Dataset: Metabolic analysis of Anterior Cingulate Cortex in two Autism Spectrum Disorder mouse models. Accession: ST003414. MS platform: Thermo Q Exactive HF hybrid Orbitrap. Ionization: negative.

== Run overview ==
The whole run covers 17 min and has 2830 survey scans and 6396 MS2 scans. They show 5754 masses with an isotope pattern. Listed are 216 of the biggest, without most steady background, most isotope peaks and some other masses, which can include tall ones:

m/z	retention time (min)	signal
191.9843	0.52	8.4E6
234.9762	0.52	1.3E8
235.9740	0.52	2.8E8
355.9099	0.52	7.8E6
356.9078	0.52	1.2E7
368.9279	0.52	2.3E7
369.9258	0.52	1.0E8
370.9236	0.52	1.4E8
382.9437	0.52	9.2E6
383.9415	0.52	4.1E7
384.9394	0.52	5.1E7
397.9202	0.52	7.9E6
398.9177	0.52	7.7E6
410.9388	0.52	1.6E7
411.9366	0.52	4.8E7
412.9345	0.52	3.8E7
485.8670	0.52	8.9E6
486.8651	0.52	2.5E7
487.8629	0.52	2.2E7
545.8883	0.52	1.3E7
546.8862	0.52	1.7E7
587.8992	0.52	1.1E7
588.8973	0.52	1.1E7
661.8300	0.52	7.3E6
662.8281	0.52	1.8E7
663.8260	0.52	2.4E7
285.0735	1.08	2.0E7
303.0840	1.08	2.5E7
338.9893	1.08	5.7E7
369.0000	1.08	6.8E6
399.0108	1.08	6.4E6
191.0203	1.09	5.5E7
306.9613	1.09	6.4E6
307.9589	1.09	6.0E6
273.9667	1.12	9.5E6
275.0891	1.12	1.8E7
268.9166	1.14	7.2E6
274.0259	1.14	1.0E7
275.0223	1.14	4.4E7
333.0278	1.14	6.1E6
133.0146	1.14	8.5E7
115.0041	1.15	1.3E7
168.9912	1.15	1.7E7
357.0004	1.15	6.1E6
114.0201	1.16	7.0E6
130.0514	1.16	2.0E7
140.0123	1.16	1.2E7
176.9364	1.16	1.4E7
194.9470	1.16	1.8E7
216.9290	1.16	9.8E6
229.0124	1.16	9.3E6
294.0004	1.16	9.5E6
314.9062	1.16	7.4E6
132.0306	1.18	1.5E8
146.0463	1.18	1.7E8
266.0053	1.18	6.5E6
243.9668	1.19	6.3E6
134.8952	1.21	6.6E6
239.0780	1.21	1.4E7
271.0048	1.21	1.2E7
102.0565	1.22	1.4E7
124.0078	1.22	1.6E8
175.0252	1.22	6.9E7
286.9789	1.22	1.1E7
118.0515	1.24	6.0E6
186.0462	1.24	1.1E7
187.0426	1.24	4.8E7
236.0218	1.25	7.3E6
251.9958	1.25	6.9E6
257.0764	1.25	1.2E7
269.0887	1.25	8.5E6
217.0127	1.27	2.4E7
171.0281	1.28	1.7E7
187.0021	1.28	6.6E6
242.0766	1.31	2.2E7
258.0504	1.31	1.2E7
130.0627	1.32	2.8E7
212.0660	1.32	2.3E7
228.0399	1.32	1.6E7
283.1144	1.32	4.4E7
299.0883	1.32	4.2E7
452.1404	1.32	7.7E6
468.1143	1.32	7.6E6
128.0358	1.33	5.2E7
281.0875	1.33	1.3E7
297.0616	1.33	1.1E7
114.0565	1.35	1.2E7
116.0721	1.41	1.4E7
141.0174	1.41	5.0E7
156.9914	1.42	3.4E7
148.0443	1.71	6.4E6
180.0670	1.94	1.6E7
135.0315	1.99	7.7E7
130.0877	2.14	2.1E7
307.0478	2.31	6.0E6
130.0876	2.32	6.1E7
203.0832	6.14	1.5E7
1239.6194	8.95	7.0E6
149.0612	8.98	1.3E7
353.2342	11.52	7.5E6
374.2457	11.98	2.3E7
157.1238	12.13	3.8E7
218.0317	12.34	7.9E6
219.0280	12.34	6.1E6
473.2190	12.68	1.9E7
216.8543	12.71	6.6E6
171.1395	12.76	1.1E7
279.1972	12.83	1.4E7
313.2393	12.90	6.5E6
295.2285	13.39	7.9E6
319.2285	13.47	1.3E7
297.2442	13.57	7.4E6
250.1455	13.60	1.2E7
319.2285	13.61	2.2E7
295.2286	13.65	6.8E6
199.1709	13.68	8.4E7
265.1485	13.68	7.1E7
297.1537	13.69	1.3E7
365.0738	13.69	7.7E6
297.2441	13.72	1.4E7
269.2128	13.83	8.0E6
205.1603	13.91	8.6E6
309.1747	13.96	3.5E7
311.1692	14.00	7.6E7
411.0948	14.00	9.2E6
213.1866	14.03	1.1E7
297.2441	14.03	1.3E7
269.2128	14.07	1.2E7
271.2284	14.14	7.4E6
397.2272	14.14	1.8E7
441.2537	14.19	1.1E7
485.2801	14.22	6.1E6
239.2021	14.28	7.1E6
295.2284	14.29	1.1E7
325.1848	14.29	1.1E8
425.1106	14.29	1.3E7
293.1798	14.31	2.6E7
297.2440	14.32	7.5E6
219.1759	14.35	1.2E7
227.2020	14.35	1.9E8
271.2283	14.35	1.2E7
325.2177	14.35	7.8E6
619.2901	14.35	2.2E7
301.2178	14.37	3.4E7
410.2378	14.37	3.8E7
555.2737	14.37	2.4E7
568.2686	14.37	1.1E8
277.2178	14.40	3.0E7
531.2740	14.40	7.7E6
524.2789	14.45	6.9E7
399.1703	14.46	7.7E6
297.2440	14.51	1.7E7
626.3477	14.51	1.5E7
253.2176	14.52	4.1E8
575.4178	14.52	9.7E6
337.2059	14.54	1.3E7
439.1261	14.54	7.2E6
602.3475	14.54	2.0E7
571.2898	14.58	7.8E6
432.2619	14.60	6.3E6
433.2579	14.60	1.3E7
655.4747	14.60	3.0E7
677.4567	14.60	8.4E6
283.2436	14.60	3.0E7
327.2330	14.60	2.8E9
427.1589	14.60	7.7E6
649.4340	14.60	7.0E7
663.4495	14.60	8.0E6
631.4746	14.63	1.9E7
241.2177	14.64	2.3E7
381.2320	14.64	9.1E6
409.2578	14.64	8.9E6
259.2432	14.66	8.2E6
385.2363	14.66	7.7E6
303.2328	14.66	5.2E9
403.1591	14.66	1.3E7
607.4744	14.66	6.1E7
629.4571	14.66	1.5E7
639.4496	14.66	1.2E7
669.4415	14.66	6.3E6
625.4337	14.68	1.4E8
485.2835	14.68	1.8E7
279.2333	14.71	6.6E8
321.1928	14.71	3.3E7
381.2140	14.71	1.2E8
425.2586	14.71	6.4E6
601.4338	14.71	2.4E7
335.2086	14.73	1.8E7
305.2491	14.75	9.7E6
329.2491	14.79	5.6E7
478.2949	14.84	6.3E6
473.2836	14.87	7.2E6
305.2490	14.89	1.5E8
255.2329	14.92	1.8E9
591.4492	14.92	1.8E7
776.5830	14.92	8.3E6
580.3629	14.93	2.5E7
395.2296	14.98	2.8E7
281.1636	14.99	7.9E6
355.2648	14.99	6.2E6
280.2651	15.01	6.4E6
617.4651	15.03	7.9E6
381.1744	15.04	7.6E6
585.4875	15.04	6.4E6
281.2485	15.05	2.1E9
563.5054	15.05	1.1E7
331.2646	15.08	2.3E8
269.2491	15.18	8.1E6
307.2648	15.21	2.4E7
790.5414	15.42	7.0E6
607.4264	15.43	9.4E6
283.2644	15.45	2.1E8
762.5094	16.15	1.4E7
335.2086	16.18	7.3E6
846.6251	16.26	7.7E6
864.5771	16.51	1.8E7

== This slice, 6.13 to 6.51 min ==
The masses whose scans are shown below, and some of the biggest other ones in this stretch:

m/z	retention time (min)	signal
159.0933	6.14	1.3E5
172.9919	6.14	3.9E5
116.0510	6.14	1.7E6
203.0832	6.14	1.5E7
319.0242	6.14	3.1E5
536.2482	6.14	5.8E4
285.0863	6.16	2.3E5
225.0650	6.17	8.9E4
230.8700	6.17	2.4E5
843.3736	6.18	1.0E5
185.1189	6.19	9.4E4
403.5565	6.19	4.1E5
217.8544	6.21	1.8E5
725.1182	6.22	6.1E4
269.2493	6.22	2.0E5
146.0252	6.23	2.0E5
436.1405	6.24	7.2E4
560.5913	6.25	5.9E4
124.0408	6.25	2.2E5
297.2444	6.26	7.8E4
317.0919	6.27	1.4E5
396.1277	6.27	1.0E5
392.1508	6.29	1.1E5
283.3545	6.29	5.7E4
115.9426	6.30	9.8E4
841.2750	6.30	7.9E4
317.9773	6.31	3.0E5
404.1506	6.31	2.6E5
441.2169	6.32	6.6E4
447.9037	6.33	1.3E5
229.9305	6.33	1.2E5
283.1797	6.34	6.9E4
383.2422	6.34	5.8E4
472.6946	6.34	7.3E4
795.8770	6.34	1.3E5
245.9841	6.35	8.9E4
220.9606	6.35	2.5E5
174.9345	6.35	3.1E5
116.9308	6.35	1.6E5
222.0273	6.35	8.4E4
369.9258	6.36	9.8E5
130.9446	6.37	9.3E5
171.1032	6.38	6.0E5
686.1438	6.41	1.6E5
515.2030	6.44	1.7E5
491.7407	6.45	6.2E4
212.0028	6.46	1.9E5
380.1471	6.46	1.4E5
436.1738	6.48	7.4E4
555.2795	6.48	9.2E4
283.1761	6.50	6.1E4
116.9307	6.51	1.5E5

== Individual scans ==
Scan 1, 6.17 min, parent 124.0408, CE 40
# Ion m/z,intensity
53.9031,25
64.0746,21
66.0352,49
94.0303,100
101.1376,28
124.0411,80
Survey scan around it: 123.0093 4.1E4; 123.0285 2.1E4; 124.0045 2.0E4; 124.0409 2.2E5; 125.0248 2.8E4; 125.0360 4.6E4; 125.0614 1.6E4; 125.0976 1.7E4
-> Composition C6H6NO2-; not identified further. Class: Organooxygen compounds.
Peak assignments: 66.0352: C4H4N- loss of C2H2O2 | 94.0303: C5H4NO- loss of CH2O | 124.0411: C6H6NO2- (precursor)

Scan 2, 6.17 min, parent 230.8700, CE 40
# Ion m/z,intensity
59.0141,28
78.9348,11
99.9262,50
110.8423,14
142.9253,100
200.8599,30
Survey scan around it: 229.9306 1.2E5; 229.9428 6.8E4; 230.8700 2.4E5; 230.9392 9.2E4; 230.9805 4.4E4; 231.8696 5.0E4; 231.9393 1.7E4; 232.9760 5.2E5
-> Reads as inorganic or metal-containing ion.

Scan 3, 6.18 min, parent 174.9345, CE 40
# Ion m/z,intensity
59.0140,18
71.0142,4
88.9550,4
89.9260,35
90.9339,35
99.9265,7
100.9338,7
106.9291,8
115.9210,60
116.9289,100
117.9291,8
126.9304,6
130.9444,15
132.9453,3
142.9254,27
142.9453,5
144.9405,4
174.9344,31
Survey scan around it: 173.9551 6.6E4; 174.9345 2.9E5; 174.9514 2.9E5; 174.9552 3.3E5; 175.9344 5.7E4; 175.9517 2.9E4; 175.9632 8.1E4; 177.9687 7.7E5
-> Reads as inorganic or metal-containing ion. The spectrum may be mixed.

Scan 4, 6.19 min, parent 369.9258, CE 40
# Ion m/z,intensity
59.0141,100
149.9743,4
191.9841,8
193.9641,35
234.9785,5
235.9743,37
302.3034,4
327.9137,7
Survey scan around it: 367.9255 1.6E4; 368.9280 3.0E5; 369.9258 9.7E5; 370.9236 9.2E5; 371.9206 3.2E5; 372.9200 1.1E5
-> Reads as inorganic or metal-containing ion.

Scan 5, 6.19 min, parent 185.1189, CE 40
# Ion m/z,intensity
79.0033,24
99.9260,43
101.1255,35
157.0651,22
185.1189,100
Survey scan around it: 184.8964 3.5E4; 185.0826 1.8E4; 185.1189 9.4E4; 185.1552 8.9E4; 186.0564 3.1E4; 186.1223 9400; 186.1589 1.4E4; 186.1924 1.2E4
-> Composition C10H17O3-; not identified further. The spectrum may be mixed.

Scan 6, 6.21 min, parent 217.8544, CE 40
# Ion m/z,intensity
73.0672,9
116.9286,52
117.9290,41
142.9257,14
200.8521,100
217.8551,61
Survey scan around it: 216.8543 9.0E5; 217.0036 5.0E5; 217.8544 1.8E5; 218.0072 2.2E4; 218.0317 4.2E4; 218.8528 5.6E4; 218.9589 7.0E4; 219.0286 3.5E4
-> Reads as inorganic or metal-containing ion.

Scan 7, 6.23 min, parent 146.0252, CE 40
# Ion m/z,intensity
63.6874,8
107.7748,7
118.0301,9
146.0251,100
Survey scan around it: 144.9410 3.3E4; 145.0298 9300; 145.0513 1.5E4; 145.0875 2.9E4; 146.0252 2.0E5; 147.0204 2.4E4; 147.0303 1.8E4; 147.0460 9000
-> Tentative composition C8H4NO2-. A better scan would help confirm this.

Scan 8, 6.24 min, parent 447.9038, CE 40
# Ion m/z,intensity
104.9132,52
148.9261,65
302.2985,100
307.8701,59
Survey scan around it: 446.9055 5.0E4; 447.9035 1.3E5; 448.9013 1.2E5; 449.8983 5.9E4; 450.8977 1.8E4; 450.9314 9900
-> Reads as inorganic or metal-containing ion.

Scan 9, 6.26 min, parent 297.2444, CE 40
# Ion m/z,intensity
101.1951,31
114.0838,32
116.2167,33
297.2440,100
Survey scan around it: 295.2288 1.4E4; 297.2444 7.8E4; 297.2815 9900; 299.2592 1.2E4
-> Tentative composition C18H33O3-. A better scan would help confirm this.

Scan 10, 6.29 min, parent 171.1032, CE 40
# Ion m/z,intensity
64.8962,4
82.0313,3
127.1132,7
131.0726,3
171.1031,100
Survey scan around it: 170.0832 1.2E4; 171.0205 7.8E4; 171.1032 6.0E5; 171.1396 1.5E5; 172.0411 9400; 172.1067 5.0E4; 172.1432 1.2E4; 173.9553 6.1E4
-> Composition C9H15O3-; not identified further.
Peak assignments: 127.1132: C8H15O- loss of CO2 | 131.0726: C6H11O3- loss of C3H4 | 171.1031: C9H15O3- (precursor)

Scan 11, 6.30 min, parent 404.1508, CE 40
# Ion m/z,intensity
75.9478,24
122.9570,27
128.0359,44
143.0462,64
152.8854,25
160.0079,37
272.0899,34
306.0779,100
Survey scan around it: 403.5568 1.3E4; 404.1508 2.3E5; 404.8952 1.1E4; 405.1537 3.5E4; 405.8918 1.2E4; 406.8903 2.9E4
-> C16H26N3O7S-; most likely C16H27N3O7S as [M-H]-. No structure assigned. Class: Carboxylic acids and derivatives.
Chance of each structure for C16H27N3O7S [M-H]-: 0.21 CCCC(CC=O)SCC(NC(=O)CCC(N)C(=O)O)C(=O)NCC(=O)O | 0.05 CCC(=O)CC(C)SCC(NC(=O)CCC(N)C(=O)O)C(=O)NCC(=O)O | 0.74 none of these
Peak assignments: 128.0359: C5H6NO3- | 143.0462: C5H7N2O3- | 160.0079: C5H6NO3S- | 272.0899: C10H14N3O6- loss of C6H12OS | 306.0779: C10H16N3O6S- loss of C6H10O

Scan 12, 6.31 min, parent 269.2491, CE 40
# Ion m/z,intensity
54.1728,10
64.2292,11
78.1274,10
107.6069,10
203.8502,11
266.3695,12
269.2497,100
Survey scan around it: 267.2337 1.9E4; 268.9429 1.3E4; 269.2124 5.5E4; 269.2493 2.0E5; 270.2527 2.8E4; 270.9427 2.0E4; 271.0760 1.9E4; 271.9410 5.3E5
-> Composition C17H33O2-; not identified further. A better scan would help confirm this.

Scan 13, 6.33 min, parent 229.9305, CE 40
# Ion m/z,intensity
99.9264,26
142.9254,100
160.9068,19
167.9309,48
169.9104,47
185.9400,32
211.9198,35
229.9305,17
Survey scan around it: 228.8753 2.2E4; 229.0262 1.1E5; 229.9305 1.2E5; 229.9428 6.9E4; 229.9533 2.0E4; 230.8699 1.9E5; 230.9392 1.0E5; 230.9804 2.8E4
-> Reads as inorganic or metal-containing ion.

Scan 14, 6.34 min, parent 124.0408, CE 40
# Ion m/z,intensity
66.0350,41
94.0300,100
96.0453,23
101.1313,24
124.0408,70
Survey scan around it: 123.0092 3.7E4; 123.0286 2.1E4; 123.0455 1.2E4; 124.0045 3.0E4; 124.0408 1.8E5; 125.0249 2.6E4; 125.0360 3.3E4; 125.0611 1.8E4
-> Composition C6H6NO2-; not identified further. Class: Organooxygen compounds.
Peak assignments: 66.0350: C4H4N- loss of C2H2O2 | 94.0300: C5H4NO- loss of CH2O | 96.0453: C5H6NO- loss of CO | 124.0408: C6H6NO2- (precursor)

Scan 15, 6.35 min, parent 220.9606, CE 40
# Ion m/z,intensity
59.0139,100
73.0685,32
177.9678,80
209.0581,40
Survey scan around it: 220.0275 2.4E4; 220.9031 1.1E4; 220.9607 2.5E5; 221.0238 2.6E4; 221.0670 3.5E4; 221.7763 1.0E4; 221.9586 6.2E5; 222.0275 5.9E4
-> Reads as inorganic or metal-containing ion. A better scan would help confirm this.

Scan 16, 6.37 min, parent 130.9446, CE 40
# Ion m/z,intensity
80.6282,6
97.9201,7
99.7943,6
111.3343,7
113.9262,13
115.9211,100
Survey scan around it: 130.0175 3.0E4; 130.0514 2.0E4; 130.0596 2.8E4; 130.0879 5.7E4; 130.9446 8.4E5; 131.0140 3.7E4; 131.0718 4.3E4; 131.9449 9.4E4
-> Reads as inorganic or metal-containing ion.

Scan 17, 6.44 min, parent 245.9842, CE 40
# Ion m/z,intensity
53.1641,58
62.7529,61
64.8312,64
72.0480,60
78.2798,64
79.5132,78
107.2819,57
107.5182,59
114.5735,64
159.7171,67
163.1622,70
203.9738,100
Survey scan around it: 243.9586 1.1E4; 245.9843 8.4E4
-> Reads as inorganic or metal-containing ion. A better scan would help confirm this.

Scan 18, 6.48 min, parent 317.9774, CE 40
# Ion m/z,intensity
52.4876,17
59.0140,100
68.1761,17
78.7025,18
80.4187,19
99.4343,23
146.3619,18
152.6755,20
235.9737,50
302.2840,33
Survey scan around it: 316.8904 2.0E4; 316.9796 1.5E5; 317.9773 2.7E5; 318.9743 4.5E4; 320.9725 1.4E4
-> Likely salt cluster ion: C6H11NO8PNaK-. A better scan would help confirm this.

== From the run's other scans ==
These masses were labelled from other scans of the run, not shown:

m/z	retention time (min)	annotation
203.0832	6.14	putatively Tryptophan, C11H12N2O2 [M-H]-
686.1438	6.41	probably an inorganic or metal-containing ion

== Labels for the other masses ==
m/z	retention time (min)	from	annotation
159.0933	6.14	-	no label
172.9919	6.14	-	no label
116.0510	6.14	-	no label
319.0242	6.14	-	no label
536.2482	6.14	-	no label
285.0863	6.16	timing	probably [M-H+CH3COONa]- of the molecule that gives 203.0832 (putatively Tryptophan)
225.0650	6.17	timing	probably [M+Na-2H]- of the molecule that gives 203.0832 (putatively Tryptophan)
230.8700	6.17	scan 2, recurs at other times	probably an inorganic or metal-containing ion (perhaps background, or a peak's tail)
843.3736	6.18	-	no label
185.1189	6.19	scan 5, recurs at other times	probably C10H17O3- (the spectrum may be mixed) (perhaps background, or a peak's tail)
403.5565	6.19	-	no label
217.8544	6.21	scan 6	probably an inorganic or metal-containing ion
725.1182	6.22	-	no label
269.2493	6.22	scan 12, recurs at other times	probably C17H33O2- (perhaps background, or a peak's tail)
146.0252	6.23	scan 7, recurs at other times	tentatively C8H4NO2- (perhaps background, or a peak's tail)
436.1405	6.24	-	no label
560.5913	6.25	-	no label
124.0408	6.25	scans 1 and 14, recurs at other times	C6H6NO2- (perhaps background, or a peak's tail)
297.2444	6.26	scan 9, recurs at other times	tentatively C18H33O3- (perhaps background, or a peak's tail)
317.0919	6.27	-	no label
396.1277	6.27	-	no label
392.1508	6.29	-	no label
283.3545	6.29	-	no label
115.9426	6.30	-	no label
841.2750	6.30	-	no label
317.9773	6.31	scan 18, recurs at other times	probably a salt cluster ion (perhaps background, or a peak's tail)
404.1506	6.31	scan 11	probably C16H27N3O7S [M-H]-
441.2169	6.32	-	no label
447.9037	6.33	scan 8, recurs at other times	probably an inorganic or metal-containing ion (perhaps background, or a peak's tail)
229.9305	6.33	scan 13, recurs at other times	probably an inorganic or metal-containing ion (perhaps background, or a peak's tail)
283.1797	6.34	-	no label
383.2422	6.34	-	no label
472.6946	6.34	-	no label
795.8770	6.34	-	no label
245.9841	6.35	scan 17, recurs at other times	probably an inorganic or metal-containing ion (perhaps background, or a peak's tail)
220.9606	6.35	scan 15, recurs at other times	probably an inorganic or metal-containing ion (perhaps background, or a peak's tail)
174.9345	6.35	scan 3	probably an inorganic or metal-containing ion
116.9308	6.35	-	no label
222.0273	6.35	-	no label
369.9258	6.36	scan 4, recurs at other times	probably an inorganic or metal-containing ion (perhaps background, or a peak's tail)
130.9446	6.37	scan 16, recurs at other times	probably an inorganic or metal-containing ion (perhaps background, or a peak's tail)
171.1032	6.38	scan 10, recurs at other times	C9H15O3- (perhaps background, or a peak's tail)
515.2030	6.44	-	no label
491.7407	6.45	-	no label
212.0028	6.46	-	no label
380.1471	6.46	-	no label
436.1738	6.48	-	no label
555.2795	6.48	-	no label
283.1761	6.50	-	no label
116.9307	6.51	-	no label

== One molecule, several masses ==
- At 6.14 min, 3 masses probably come from one molecule, putatively Tryptophan (C11H12N2O2): 203.0832 [M-H]-, 225.0650 [M+Na-2H]- and 285.0863 [M-H+CH3COONa]-.